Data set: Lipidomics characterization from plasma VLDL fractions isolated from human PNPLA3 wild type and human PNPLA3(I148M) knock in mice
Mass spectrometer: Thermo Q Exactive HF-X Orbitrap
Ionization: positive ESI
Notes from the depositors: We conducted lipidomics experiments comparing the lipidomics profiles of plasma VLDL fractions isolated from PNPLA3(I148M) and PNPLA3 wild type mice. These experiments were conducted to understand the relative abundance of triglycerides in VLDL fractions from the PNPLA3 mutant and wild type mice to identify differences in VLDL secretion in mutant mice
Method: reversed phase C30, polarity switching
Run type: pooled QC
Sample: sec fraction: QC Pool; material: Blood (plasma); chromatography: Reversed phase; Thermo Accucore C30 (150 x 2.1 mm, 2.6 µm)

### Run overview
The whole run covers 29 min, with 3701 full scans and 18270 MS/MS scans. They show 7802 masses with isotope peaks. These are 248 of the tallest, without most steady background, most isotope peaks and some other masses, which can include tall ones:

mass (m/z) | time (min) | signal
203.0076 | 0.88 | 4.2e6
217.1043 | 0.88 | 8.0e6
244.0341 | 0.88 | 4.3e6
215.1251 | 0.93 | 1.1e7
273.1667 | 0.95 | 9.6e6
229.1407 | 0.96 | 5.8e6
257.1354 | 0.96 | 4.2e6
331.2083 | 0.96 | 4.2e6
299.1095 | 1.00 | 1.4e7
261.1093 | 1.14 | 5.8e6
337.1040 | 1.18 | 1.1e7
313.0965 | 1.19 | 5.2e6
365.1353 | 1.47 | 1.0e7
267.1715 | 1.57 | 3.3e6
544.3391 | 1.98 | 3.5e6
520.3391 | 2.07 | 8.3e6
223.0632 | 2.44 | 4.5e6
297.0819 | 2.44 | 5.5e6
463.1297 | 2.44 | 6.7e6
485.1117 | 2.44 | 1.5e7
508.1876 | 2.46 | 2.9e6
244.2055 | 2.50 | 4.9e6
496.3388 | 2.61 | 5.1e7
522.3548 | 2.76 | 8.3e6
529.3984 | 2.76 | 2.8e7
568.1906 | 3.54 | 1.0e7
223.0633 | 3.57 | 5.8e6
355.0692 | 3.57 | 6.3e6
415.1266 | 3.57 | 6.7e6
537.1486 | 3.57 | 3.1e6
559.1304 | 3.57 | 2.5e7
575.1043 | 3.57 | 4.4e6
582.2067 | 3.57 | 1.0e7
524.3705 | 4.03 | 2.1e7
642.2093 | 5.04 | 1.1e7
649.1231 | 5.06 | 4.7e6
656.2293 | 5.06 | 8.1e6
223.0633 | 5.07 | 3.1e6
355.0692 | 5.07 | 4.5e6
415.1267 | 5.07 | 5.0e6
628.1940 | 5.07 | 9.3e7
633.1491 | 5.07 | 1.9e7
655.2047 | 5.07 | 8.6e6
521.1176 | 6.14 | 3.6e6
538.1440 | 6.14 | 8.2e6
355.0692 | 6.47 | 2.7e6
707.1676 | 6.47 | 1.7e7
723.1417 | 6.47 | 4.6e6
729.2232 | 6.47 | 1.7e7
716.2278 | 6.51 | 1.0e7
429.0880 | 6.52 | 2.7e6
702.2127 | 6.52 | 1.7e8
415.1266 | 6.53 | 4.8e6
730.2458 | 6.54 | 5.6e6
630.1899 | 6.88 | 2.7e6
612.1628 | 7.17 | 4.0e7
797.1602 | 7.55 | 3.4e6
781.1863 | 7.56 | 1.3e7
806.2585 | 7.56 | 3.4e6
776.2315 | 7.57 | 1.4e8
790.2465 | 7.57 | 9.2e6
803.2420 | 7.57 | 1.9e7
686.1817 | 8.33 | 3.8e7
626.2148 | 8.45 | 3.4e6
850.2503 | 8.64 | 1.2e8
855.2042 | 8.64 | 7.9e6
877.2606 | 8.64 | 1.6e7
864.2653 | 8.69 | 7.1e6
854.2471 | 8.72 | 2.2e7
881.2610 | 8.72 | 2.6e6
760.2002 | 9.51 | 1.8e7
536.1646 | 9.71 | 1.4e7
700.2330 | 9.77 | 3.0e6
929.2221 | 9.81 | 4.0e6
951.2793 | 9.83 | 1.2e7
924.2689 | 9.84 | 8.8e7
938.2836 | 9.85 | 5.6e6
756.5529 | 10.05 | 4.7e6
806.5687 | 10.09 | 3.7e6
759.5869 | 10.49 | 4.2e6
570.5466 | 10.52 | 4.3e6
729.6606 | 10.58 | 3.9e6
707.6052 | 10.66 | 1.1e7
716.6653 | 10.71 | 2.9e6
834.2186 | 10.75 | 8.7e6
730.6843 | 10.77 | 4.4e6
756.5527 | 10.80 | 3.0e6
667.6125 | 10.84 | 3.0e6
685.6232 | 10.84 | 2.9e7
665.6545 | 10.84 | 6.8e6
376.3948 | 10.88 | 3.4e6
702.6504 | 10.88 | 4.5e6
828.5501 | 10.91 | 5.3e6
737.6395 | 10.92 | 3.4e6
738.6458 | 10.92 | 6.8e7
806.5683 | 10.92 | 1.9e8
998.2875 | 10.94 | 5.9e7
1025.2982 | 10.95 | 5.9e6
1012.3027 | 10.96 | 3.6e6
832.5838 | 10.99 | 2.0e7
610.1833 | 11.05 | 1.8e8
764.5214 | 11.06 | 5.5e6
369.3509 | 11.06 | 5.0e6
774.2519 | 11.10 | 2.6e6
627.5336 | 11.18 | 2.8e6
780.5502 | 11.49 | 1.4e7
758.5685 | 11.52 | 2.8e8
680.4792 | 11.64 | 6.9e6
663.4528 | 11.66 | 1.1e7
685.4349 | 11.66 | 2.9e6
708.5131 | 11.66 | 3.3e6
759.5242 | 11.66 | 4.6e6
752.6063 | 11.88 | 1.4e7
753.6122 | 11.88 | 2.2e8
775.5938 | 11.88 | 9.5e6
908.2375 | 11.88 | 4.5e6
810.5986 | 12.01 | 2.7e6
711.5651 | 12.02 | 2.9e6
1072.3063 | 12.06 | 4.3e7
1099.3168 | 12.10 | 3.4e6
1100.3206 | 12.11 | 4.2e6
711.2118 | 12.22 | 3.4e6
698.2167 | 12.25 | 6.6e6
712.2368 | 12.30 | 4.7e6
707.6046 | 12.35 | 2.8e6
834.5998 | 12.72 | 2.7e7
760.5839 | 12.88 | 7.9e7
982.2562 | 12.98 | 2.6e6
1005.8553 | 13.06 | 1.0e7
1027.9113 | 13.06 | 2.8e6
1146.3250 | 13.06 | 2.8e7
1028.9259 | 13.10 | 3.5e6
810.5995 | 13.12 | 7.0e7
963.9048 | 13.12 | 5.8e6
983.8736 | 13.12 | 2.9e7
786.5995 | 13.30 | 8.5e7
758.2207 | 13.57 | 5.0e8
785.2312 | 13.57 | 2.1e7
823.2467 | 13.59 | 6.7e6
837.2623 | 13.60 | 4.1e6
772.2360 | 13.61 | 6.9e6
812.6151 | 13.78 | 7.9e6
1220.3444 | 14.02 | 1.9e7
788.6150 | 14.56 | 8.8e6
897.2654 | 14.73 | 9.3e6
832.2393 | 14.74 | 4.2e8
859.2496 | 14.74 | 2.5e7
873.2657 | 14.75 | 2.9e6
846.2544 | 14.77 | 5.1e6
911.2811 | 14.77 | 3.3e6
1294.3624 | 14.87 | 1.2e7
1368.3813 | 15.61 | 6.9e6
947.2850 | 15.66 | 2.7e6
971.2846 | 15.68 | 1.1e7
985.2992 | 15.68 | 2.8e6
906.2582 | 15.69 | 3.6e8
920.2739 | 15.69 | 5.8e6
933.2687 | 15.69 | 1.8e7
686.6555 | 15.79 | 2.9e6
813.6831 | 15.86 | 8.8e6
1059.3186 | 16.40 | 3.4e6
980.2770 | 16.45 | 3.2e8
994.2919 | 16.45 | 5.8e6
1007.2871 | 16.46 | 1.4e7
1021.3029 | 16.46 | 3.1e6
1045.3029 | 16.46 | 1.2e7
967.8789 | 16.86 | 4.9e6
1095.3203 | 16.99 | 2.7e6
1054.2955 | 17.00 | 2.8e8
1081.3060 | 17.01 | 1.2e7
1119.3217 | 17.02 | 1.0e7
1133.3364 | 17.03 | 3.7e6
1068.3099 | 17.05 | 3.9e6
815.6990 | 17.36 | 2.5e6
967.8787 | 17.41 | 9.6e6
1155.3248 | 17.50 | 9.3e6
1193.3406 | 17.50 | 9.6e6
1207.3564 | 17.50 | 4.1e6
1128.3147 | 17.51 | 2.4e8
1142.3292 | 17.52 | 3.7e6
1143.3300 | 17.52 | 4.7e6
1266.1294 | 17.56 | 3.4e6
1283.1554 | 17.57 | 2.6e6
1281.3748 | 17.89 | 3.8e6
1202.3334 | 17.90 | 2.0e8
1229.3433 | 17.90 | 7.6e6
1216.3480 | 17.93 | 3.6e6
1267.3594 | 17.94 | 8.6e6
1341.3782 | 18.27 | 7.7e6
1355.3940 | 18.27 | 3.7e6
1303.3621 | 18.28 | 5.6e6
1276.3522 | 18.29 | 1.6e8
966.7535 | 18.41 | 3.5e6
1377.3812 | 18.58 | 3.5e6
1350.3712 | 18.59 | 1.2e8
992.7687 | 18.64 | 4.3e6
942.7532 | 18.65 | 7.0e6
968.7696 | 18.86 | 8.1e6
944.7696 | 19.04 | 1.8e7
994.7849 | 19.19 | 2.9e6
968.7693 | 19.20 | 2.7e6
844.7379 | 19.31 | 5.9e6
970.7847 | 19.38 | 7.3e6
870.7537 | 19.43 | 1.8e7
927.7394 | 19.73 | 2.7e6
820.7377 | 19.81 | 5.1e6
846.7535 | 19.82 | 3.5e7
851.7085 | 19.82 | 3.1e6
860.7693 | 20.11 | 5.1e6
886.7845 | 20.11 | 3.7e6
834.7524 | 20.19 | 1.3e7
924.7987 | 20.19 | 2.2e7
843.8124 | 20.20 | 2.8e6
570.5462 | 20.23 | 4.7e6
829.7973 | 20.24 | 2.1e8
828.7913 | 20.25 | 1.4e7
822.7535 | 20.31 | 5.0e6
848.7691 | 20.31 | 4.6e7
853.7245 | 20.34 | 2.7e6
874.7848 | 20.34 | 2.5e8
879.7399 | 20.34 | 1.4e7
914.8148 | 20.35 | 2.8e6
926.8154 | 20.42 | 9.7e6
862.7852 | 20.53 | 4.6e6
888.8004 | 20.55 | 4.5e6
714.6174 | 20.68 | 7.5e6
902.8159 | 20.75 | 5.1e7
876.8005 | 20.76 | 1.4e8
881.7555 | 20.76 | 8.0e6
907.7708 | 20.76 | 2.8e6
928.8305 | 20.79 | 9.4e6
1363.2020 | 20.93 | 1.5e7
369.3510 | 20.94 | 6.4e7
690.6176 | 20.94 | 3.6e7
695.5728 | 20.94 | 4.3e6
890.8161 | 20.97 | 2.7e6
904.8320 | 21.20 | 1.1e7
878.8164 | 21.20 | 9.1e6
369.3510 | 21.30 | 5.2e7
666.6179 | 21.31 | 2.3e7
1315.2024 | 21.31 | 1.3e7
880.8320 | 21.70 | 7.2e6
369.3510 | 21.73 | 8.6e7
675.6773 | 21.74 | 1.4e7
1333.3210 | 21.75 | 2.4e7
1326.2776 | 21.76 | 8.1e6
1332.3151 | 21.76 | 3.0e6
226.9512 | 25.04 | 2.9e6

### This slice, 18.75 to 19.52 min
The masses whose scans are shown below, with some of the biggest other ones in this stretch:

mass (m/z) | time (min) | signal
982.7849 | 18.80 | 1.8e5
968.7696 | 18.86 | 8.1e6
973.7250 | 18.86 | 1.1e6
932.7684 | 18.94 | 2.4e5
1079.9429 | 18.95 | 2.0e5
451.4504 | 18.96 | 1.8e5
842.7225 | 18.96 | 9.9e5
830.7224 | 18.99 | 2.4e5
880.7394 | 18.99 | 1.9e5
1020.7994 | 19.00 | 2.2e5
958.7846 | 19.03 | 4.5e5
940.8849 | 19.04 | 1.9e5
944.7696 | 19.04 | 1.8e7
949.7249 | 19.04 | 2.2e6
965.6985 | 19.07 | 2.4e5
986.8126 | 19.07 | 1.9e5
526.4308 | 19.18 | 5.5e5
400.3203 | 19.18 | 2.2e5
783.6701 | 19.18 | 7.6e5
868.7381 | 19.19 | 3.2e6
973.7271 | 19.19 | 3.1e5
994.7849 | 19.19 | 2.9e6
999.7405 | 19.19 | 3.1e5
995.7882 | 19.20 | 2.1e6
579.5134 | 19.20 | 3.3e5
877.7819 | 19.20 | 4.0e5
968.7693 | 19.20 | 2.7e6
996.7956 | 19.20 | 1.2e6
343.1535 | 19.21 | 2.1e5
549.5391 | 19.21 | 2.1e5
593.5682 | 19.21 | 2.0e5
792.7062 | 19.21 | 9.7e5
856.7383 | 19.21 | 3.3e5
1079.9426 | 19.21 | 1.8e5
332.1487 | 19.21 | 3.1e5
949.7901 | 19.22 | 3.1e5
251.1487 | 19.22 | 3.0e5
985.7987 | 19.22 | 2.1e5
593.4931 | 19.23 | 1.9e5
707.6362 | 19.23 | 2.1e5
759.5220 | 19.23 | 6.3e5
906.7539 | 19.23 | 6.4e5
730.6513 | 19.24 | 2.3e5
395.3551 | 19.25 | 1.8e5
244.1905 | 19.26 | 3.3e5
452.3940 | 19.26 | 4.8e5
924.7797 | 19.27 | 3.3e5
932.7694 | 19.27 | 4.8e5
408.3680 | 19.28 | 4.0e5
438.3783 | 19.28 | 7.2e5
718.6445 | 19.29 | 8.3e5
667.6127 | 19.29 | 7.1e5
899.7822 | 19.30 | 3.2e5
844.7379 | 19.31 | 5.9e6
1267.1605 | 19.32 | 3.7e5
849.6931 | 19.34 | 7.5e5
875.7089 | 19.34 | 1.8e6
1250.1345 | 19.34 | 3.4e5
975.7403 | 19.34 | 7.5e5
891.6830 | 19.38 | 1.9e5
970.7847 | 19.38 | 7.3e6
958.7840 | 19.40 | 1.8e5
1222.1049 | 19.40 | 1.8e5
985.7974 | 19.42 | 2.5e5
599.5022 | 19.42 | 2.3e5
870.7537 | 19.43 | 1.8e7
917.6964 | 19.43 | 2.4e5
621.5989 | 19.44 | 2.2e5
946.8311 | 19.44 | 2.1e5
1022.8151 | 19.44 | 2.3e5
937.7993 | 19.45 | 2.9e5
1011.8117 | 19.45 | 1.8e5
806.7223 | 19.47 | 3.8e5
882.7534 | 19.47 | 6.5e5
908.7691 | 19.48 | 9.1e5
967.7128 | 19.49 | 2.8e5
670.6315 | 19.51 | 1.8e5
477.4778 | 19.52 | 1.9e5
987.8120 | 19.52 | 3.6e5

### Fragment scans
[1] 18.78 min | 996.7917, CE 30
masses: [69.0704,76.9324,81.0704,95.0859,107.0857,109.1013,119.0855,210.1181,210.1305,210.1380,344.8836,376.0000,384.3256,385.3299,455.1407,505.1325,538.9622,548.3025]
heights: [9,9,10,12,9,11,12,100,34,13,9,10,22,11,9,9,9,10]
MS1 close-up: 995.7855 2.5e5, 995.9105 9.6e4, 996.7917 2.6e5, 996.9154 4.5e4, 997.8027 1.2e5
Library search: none. No formula scored well. Low-mass fragments fit 119.0855 C9H11+, 109.1013 C8H13+, 107.0857 C8H11+, 95.0859 C7H11+, 81.0704 C6H9+, 69.0704 C5H9+.

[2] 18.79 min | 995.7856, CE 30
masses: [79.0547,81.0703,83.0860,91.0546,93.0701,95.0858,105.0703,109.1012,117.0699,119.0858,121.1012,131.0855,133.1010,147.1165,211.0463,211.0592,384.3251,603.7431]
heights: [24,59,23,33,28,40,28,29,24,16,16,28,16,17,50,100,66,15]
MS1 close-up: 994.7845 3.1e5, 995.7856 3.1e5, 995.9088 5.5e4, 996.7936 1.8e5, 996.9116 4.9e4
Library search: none. No formula scored well. Low-mass fragments fit 147.1165 C11H15+, 133.1010 C10H13+, 131.0855 C10H11+, 121.1012 C9H13+, 119.0858 C9H11+, 117.0699 C9H9+, 109.1012 C8H13+, 105.0703 C8H9+, 95.0858 C7H11+, 93.0701 C7H9+, 91.0546 C7H7+, 83.0860 C6H11+, 81.0703 C6H9+, 79.0547 C6H7+.

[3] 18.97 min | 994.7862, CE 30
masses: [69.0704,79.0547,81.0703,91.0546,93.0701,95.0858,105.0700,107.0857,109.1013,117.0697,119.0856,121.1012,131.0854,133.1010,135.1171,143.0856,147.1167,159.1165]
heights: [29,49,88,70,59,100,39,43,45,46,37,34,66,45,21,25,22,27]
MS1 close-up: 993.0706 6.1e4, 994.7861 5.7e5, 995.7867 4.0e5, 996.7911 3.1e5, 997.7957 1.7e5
Ion formula probably C65H104NO6+.
Annotated peaks:
- 159.1165 C12H15+
- 147.1167 C11H15+
- 143.0856 C11H11+
- 135.1171 C10H15+
- 133.1010 C10H13+
- 131.0854 C10H11+
- 121.1012 C9H13+
- 119.0856 C9H11+
- 117.0697 C9H9+
- 109.1013 C8H13+
- 107.0857 C8H11+
- 105.0700 C8H9+
- 95.0858 C7H11+
- 93.0701 C7H9+
- 91.0546 C7H7+
- 81.0703 C6H9+
- 79.0547 C6H7+
- 69.0704 C5H9+

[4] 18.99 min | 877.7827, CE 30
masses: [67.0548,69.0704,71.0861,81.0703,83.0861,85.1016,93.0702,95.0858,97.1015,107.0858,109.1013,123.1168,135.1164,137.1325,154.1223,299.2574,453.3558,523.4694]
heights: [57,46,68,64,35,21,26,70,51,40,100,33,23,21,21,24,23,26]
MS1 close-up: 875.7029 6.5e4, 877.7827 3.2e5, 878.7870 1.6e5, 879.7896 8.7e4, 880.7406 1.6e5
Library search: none. No formula scored well. Low-mass fragments fit 154.1223 C9H16NO+, 137.1325 C10H17+, 123.1168 C9H15+, 109.1013 C8H13+, 107.0858 C8H11+, 97.1015 C7H13+, 95.0858 C7H11+, 93.0702 C7H9+, 85.1016 C6H13+, 81.0703 C6H9+, 71.0861 C5H11+, 69.0704 C5H9+.

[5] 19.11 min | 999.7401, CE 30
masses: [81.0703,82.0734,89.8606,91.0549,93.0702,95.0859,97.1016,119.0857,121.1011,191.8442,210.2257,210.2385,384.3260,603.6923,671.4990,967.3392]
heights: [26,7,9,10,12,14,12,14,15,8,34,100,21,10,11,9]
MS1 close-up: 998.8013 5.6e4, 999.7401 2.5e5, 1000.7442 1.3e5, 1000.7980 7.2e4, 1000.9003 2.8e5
Ion formula C65H100NaO6+; adduct and structure open. Another ion of the same compound would help confirm this. Much of the strong signal is not assigned to this ion.

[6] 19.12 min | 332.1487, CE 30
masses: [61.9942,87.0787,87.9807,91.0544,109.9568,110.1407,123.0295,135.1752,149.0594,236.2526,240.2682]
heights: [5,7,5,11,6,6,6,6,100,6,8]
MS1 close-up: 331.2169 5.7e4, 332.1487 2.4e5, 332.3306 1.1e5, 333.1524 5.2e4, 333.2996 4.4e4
Ion formula C18H22NO5+; adduct and structure open. This scan alone may not settle the call. Confidence 0.91.
Annotated peaks:
- 149.0594 C9H9O2+ (loss of C9H13NO3)
- 123.0295 C3H7O5+
- 91.0544 C7H7+

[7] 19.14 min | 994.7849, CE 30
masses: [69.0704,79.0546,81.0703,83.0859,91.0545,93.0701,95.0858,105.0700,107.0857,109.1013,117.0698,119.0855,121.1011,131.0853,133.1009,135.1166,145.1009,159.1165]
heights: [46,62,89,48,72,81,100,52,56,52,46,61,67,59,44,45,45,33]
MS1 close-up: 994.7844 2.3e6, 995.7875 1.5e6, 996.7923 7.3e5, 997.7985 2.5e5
Ion formula probably C65H104NO6+.
Annotated peaks:
- 159.1165 C12H15+
- 145.1009 C11H13+
- 135.1166 C10H15+
- 133.1009 C10H13+
- 131.0853 C10H11+
- 121.1011 C9H13+
- 119.0855 C9H11+
- 117.0698 C9H9+
- 109.1013 C8H13+
- 107.0857 C8H11+
- 105.0700 C8H9+
- 95.0858 C7H11+
- 93.0701 C7H9+
- 91.0545 C7H7+
- 83.0859 C6H11+
- 81.0703 C6H9+
- 79.0546 C6H7+
- 69.0704 C5H9+

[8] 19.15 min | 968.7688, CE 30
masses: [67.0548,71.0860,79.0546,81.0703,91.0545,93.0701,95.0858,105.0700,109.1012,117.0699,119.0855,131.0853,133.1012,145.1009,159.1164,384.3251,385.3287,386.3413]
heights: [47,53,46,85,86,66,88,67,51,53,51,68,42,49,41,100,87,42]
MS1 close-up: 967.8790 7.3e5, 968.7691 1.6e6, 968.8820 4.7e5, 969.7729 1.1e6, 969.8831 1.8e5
Ion formula C63H102NO6+; adduct and structure open. Confidence 1.00. Likely class: Glycerolipids.
Annotated peaks:
- 386.3413 C26H44NO+
- 159.1164 C12H15+
- 145.1009 C11H13+
- 133.1012 C10H13+
- 131.0853 C10H11+
- 119.0855 C9H11+
- 117.0699 C9H9+
- 109.1012 C8H13+
- 105.0700 C8H9+
- 95.0858 C7H11+
- 93.0701 C7H9+
- 91.0545 C7H7+
- 81.0703 C6H9+
- 79.0546 C6H7+
- 71.0860 C5H11+
- 67.0548 C5H7+

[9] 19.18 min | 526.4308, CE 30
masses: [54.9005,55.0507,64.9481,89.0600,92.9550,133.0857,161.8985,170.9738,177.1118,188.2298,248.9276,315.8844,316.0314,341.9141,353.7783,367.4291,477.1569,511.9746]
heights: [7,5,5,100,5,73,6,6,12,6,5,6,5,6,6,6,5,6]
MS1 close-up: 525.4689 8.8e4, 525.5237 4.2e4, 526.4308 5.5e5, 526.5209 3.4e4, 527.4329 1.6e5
[M+NH4]+ of C27H56O8; a weak lead is CCCCCCCCCCCCCOCCOCCOCCOCCOCCOCCOCCO or something close to it. Confidence 0.51. Likely class: Organooxygen compounds.
Annotated peaks:
- 367.4291 C26H55+ (loss of CH5NO8)
Chance of each structure for C27H56O8 [M+NH4]+:
- CCCCCCCCCCCCCOCCOCCOCCOCCOCCOCCOCCO, p=0.17
- something else, p=0.83

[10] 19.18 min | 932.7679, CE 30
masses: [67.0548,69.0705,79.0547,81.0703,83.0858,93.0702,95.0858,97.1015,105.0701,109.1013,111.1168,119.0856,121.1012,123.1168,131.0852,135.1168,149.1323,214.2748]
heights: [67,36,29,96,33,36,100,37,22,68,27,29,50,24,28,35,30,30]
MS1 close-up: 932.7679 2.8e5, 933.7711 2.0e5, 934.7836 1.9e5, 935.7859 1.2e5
C60H102NO6+; most likely C60H98O6 as [M+NH4]+. No structure assigned. Confidence 0.89. Likely class: Glycerolipids.
Annotated peaks:
- 149.1323 C11H17+
- 135.1168 C10H15+
- 131.0852 C10H11+
- 123.1168 C9H15+
- 121.1012 C9H13+
- 119.0856 C9H11+
- 111.1168 C8H15+
- 109.1013 C8H13+
- 105.0701 C8H9+
- 97.1015 C7H13+
- 95.0858 C7H11+
- 93.0702 C7H9+
- 83.0858 C6H11+
- 81.0703 C6H9+
- 79.0547 C6H7+
- 69.0705 C5H9+
- 67.0548 C5H7+

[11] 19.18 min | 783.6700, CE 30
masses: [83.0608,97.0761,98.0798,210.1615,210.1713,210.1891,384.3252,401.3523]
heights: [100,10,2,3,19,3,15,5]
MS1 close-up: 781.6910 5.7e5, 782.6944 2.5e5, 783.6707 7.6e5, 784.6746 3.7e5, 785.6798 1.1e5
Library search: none. No formula scored well. Low-mass fragments fit 97.0761 C5H9N2+, 83.0608 C4H7N2+.

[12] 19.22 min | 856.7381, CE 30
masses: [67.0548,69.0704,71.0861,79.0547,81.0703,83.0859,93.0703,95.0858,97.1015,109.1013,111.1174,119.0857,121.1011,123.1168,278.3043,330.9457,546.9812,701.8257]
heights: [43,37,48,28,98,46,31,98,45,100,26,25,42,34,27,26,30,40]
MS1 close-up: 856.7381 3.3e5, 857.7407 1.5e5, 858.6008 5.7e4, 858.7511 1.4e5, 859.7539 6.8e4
Ion formula probably C54H98NO6+. Confidence 0.81.
Annotated peaks:
- 123.1168 C9H15+
- 121.1011 C9H13+
- 119.0857 C9H11+
- 111.1174 C8H15+
- 109.1013 C8H13+
- 97.1015 C7H13+
- 95.0858 C7H11+
- 93.0703 C7H9+
- 83.0859 C6H11+
- 81.0703 C6H9+
- 79.0547 C6H7+
- 71.0861 C5H11+
- 69.0704 C5H9+
- 67.0548 C5H7+

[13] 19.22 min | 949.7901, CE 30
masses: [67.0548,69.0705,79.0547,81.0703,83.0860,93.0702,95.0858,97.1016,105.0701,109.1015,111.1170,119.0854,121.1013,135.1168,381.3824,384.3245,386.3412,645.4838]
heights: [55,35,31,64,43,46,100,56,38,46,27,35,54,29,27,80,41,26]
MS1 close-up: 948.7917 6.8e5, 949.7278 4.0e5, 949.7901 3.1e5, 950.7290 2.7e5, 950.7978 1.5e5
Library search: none. No formula scored well. Low-mass fragments fit 135.1168 C10H15+, 121.1013 C9H13+, 119.0854 C9H11+, 111.1170 C8H15+, 109.1015 C8H13+, 105.0701 C8H9+, 97.1016 C7H13+, 95.0858 C7H11+, 93.0702 C7H9+, 83.0860 C6H11+, 81.0703 C6H9+, 79.0547 C6H7+. The spectrum may be mixed.

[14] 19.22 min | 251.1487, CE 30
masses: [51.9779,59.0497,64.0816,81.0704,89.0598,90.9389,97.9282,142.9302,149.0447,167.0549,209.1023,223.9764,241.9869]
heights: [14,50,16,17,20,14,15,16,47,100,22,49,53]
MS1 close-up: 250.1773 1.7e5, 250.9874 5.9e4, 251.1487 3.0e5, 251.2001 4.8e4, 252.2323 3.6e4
Reads as siloxane background ion. Confidence 0.95.

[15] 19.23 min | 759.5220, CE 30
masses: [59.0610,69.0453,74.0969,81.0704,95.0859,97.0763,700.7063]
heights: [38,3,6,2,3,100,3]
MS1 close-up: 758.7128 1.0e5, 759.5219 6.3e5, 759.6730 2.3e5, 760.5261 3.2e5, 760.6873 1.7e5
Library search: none. No formula scored well. Low-mass fragments fit 97.0763 C5H9N2+, 74.0969 C4H12N+.

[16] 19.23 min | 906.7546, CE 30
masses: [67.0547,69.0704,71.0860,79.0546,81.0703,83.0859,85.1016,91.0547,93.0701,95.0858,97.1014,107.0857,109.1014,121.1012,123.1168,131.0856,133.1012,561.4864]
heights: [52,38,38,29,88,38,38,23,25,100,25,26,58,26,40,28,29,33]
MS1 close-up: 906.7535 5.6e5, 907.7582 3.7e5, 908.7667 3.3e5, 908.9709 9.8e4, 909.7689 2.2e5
C58H100NO6+; most likely C58H96O6 as [M+NH4]+. No structure assigned. Confidence 0.96. Likely class: Glycerolipids.
Annotated peaks:
- 133.1012 C10H13+
- 131.0856 C10H11+
- 123.1168 C9H15+
- 121.1012 C9H13+
- 109.1014 C8H13+
- 107.0857 C8H11+
- 97.1014 C7H13+
- 95.0858 C7H11+
- 93.0701 C7H9+
- 91.0547 C7H7+
- 85.1016 C6H13+
- 83.0859 C6H11+
- 81.0703 C6H9+
- 79.0546 C6H7+
- 71.0860 C5H11+
- 69.0704 C5H9+
- 67.0547 C5H7+

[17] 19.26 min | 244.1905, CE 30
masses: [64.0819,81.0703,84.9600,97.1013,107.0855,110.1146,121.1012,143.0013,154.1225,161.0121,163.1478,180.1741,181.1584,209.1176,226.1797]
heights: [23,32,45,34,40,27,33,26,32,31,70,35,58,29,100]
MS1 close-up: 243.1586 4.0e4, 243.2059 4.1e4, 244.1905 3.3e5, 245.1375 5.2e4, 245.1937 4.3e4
Likely N-Undecanoylglycine, CCCCCCCCCCC(=O)NCC(=O)O or a close isomer (C13H25NO3, [M+H]+). Confidence 0.83.
Annotated peaks:
- 226.1797 C13H24NO2+ (loss of H2O)
- 181.1584 C12H21O+ (loss of CH5NO2)
- 180.1741 C12H22N+ (loss of CH2O2 + H2O)
- 163.1478 C12H19+
- 154.1225 C9H16NO+ (loss of C4H10O2)
- 121.1012 C9H13+
- 107.0855 C8H11+
- 97.1013 C7H13+ (loss of C6H13NO3)
- 81.0703 C6H9+ (loss of C7H17NO3)

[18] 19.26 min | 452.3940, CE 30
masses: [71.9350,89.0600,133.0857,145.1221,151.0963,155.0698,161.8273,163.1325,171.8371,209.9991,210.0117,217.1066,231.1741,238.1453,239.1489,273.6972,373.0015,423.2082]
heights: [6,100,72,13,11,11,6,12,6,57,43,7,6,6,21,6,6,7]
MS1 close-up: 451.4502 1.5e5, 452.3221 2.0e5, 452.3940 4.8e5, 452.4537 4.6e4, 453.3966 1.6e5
Likely CCCCCCCCCCCCCCOCCOCCOCCOCCOCCO or a close isomer (C24H50O6, [M+NH4]+). Confidence 0.70. Likely class: Organooxygen compounds. This scan alone may not settle the call.
Annotated peaks:
- 239.1489 C10H23O6+
- 231.1741 C16H23O+
- 163.1325 C8H19O3+
- 155.0698 C8H11O3+
- 151.0963 C6H15O4+
- 145.1221 C8H17O2+

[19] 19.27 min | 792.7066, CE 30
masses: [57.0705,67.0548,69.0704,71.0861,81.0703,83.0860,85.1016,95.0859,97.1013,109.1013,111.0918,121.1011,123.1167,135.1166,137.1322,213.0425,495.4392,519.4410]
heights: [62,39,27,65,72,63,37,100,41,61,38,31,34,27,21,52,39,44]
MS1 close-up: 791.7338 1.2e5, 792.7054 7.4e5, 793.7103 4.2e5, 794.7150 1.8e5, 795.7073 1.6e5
Ion formula probably C49H94NO6+.
Annotated peaks:
- 519.4410 C33H59O4+
- 137.1322 C10H17+
- 135.1166 C10H15+
- 123.1167 C9H15+
- 121.1011 C9H13+
- 109.1013 C8H13+
- 97.1013 C7H13+
- 95.0859 C7H11+
- 85.1016 C6H13+
- 83.0860 C6H11+
- 81.0703 C6H9+
- 71.0861 C5H11+
- 69.0704 C5H9+
- 67.0548 C5H7+
- 57.0705 C4H9+

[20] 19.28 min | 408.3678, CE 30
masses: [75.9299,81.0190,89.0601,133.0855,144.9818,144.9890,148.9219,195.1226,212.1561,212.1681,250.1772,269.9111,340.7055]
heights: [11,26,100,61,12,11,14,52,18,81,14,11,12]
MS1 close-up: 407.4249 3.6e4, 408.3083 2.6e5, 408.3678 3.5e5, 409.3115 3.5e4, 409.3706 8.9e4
Ion formula probably C22H50NO5+. The call may need more than this one scan. Confidence 0.71.
Annotated peaks:
- 195.1226 C8H19O5+
Chance of each structure for C22H46O5 [M+NH4]+:
- 2-[2-[2-(2-tetradecoxyethoxy)ethoxy]ethoxy]ethanol, CCCCCCCCCCCCCCOCCOCCOCCOCCO, p=0.19
- something else, p=0.81

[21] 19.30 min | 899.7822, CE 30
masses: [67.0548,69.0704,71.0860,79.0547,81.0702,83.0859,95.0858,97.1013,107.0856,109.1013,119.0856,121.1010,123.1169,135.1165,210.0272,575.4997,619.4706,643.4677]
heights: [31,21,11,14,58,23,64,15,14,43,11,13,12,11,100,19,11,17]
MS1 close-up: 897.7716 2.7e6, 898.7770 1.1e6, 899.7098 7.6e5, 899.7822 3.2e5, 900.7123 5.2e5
Ion formula probably C56H103N2O6+. Another ion of the same compound would help confirm this. Confidence 0.86. The spectrum may be mixed.
Annotated peaks:
- 619.4706 C36H63N2O6+
- 575.4997 C32H67N2O6+
- 210.0272 C8H6N2O5+•
- 135.1165 C10H15+
- 123.1169 C9H15+
- 121.1010 C9H13+
- 119.0856 C9H11+
- 109.1013 C8H13+
- 107.0856 C8H11+
- 97.1013 C7H13+
- 95.0858 C7H11+
- 83.0859 C6H11+
- 81.0702 C6H9+
- 79.0547 C6H7+
- 71.0860 C5H11+
- 69.0704 C5H9+
- 67.0548 C5H7+

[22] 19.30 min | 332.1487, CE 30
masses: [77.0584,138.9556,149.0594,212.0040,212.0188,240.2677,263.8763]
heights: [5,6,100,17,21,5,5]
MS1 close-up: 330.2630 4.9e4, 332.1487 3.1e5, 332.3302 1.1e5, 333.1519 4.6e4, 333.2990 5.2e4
Ion formula C18H22NO5+; adduct and structure open. Confidence 0.93.
Annotated peaks:
- 149.0594 C9H9O2+ (loss of C9H13NO3)

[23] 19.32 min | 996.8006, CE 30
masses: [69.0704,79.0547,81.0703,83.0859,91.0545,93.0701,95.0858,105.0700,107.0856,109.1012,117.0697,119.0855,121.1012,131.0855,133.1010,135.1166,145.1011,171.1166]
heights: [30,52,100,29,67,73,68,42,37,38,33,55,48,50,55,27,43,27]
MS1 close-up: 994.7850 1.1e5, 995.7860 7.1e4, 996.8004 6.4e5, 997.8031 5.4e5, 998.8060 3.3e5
Ion formula probably C65H106NO6+.
Annotated peaks:
- 171.1166 C13H15+
- 145.1011 C11H13+
- 135.1166 C10H15+
- 133.1010 C10H13+
- 131.0855 C10H11+
- 121.1012 C9H13+
- 119.0855 C9H11+
- 117.0697 C9H9+
- 109.1012 C8H13+
- 107.0856 C8H11+
- 105.0700 C8H9+
- 95.0858 C7H11+
- 93.0701 C7H9+
- 91.0545 C7H7+
- 83.0859 C6H11+
- 81.0703 C6H9+
- 79.0547 C6H7+
- 69.0704 C5H9+

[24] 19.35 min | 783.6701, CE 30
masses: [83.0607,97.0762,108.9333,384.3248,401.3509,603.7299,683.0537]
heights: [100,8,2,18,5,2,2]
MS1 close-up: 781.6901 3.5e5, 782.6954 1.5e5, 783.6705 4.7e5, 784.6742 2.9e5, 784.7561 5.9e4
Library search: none. No formula scored well. Low-mass fragments fit 97.0762 C5H9N2+, 83.0607 C4H7N2+.

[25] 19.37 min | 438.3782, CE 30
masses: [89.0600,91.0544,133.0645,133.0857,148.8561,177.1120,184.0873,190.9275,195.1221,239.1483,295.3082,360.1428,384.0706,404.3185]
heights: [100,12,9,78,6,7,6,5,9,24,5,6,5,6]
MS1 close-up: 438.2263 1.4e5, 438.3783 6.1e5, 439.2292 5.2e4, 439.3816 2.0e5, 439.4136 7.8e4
C23H52NO6+; most likely C23H48O6 as [M+NH4]+. No structure assigned. Confidence 0.86. Likely class: Organooxygen compounds.
Annotated peaks:
- 239.1483 C10H23O6+ (loss of C13H29N)
- 195.1221 C8H19O5+
- 133.0645 C9H9O+
- 91.0544 C7H7+
Chance of each structure for C23H48O6 [M+NH4]+:
- 2-[2-[2-[2-(2-tridecoxyethoxy)ethoxy]ethoxy]ethoxy]ethanol, CCCCCCCCCCCCCOCCOCCOCCOCCOCCO, p=0.13
- CCCCCCCCCCCC(C)OCCOCCOCCOCCOCCO (in silico), p=0.08
- CCCCCCCC(CCCCC)OCCOCCOCCOCCOCCO, p=0.03
- something else, p=0.76

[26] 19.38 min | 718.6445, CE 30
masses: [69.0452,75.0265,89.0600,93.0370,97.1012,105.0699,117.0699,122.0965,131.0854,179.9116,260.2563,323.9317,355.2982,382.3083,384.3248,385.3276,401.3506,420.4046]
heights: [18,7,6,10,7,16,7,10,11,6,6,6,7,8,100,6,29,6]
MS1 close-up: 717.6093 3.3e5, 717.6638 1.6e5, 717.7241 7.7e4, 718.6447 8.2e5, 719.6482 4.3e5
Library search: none. Ranked ion formulas (unconfirmed): C44H84N3O4+, score 0.48. Low-mass fragments fit 131.0854 C10H11+, 122.0965 C8H12N+, 117.0699 C9H9+, 105.0699 C8H9+, 97.1012 C7H13+, 89.0600 C4H9O2+, 69.0452 C3H5N2+.

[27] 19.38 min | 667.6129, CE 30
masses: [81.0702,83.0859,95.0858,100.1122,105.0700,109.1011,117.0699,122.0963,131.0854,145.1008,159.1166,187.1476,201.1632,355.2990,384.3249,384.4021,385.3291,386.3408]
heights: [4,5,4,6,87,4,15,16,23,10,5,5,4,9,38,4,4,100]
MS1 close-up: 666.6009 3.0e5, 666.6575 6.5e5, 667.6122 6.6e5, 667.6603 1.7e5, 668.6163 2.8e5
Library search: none. No formula scored well. Low-mass fragments fit 159.1166 C12H15+, 131.0854 C10H11+, 122.0963 C8H12N+, 117.0699 C9H9+, 105.0700 C8H9+, 100.1122 C6H14N+.

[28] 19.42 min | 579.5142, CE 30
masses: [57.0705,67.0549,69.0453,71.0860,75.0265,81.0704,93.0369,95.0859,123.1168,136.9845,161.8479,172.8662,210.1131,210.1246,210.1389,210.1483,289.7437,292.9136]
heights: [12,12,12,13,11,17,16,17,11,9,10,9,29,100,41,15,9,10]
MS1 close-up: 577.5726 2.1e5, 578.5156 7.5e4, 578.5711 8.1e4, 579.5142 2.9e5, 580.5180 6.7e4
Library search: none. No formula scored well. Low-mass fragments fit 123.1168 C9H15+, 95.0859 C7H11+, 81.0704 C6H9+, 71.0860 C5H11+.

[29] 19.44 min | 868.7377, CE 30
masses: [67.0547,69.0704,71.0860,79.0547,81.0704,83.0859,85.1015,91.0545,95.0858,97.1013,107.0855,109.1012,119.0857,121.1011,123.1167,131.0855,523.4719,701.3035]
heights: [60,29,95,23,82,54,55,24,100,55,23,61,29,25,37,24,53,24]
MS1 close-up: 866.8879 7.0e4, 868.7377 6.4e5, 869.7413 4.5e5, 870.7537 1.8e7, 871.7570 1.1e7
C55H98NO6+; most likely C55H94O6 as [M+NH4]+. No structure assigned. Confidence 0.97. Likely class: Glycerolipids.
Annotated peaks:
- 523.4719 C33H63O4+
- 131.0855 C10H11+
- 123.1167 C9H15+
- 121.1011 C9H13+
- 119.0857 C9H11+
- 109.1012 C8H13+
- 107.0855 C8H11+
- 97.1013 C7H13+
- 95.0858 C7H11+
- 91.0545 C7H7+
- 85.1015 C6H13+
- 83.0859 C6H11+
- 81.0704 C6H9+
- 79.0547 C6H7+
- 71.0860 C5H11+
- 69.0704 C5H9+
- 67.0547 C5H7+

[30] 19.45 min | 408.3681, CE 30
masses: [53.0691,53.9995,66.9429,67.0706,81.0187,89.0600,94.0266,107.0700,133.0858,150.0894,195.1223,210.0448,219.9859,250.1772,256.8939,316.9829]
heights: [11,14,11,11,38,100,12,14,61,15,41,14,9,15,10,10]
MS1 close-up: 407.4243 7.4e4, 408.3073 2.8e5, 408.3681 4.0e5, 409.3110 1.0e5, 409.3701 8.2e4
[M+NH4]+ of C22H46O5; a weak lead is 2-[2-[2-(2-tetradecoxyethoxy)ethoxy]ethoxy]ethanol, CCCCCCCCCCCCCCOCCOCCOCCOCCO or something close to it. Confidence 0.59. Likely class: Organooxygen compounds. This scan alone may not settle the call.
Annotated peaks:
- 195.1223 C8H19O5+
- 107.0700 C4H11O3+

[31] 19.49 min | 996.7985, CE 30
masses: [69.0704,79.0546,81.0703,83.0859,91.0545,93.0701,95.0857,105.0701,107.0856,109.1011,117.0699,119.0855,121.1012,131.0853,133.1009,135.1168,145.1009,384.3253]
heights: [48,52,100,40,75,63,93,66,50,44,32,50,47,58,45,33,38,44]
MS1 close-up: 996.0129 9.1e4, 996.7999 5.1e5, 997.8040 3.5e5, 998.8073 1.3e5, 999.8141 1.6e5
Ion formula C65H106NO6+; adduct and structure open. Confidence 1.00. Likely class: Glycerolipids.
Annotated peaks:
- 384.3253 C26H42NO+
- 145.1009 C11H13+
- 135.1168 C10H15+
- 133.1009 C10H13+
- 131.0853 C10H11+
- 121.1012 C9H13+
- 119.0855 C9H11+
- 117.0699 C9H9+
- 109.1011 C8H13+
- 107.0856 C8H11+
- 105.0701 C8H9+
- 95.0857 C7H11+
- 93.0701 C7H9+
- 91.0545 C7H7+
- 83.0859 C6H11+
- 81.0703 C6H9+
- 79.0546 C6H7+
- 69.0704 C5H9+

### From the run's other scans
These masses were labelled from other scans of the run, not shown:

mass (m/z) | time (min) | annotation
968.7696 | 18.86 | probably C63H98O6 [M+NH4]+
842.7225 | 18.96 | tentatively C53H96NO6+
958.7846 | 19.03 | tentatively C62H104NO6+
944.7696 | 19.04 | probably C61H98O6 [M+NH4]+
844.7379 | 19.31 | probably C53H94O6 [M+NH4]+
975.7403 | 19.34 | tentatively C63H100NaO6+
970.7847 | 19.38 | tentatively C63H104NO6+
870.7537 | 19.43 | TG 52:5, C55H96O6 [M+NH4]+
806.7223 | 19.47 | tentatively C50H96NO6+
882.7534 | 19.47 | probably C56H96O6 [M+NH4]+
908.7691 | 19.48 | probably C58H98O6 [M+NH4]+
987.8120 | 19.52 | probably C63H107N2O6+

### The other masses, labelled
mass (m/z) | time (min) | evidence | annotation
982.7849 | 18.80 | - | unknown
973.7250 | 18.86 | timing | probably [M+Na]+ of the molecule that gives 968.7696 (C63H98O6)
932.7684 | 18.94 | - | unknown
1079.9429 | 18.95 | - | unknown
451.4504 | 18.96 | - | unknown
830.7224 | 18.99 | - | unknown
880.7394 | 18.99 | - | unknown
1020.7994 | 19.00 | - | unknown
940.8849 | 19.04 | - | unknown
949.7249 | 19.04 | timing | probably [M+Na]+ of the molecule that gives 944.7696 (C61H98O6)
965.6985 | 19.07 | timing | probably [M+K]+ of the molecule that gives 944.7696 (C61H98O6)
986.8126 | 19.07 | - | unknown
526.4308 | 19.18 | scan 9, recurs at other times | tentatively CCCCCCCCCCCCCOCCOCCOCCOCCOCCOCCOCCO or an isomer, C27H56O8 [M+NH4]+, usually a lab contaminant (perhaps background, or a peak's tail)
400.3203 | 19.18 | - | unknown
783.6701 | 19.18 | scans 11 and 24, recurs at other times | unknown (perhaps background, or a peak's tail)
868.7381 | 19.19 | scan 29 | probably C55H94O6 [M+NH4]+
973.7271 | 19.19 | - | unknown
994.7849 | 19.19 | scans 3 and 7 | tentatively C65H104NO6+
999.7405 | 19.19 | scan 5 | probably C65H100NaO6+ (the spectrum may be mixed)
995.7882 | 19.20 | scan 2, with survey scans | probably an isotope peak of 994.7849
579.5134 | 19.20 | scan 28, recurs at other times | unknown (perhaps background, or a peak's tail)
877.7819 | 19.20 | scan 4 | unknown
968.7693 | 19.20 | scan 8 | C63H102NO6+
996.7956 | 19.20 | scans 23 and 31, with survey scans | probably an isotope peak of 994.7849, and not the ion that its scan alone suggests
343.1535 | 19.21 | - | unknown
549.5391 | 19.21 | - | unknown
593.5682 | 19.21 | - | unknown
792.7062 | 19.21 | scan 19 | tentatively C49H94NO6+
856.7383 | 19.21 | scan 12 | tentatively C54H98NO6+
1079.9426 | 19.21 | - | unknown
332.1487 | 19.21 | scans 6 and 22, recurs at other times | probably C18H22NO5+ (perhaps background, or a peak's tail)
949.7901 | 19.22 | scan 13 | unknown
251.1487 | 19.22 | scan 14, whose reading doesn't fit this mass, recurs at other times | unknown (perhaps background, or a peak's tail)
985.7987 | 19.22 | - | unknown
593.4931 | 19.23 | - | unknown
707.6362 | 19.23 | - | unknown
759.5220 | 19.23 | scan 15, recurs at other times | unknown (perhaps background, or a peak's tail)
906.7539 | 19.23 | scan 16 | probably C58H96O6 [M+NH4]+
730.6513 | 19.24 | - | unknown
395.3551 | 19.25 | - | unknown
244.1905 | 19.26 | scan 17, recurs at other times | likely N-Undecanoylglycine or an isomer, C13H25NO3 [M+H]+ (perhaps background, or a peak's tail)
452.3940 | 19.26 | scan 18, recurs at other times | likely CCCCCCCCCCCCCCOCCOCCOCCOCCOCCO or an isomer, C24H50O6 [M+NH4]+, usually a lab contaminant (perhaps background, or a peak's tail)
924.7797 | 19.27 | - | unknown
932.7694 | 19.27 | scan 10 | probably C60H98O6 [M+NH4]+
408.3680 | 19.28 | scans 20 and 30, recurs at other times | tentatively 2-[2-[2-(2-tetradecoxyethoxy)ethoxy]ethoxy]ethanol or an isomer, C22H46O5 [M+NH4]+, usually a lab contaminant (perhaps background, or a peak's tail)
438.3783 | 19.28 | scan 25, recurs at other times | probably C23H48O6 [M+NH4]+ (perhaps background, or a peak's tail)
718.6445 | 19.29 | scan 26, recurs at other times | unknown (perhaps background, or a peak's tail)
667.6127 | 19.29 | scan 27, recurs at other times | unknown (perhaps background, or a peak's tail)
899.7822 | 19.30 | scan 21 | tentatively C56H103N2O6+ (the spectrum may be mixed)
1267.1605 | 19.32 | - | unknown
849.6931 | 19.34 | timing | probably [M+Na]+ of the molecule that gives 844.7379 (C53H94O6)
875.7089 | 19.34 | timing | probably [M+Na]+ of the molecule that gives 870.7537 (TG 52:5)
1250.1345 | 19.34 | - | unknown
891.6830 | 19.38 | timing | probably [M+K]+ of the molecule that gives 870.7537 (TG 52:5)
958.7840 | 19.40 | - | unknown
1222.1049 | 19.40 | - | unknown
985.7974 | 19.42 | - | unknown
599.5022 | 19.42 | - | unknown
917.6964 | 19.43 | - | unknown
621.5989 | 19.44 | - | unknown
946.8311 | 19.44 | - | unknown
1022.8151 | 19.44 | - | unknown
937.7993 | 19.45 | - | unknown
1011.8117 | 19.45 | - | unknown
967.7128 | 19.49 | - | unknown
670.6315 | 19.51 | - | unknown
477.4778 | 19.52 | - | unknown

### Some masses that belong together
- At 18.86 min, 2 masses probably come from one molecule, C63H98O6: 968.7696 [M+NH4]+ and 973.7250 [M+Na]+.
- At 19.04 min, 3 masses probably come from one molecule, C61H98O6: 944.7696 [M+NH4]+, 949.7249 [M+Na]+ and 965.6985 [M+K]+.
- At 19.31 min, 2 masses probably come from one molecule, C53H94O6: 844.7379 [M+NH4]+ and 849.6931 [M+Na]+.
- At 19.43 min, 3 masses probably come from one molecule, TG 52:5 (C55H96O6): 870.7537 [M+NH4]+, 875.7089 [M+Na]+ and 891.6830 [M+K]+.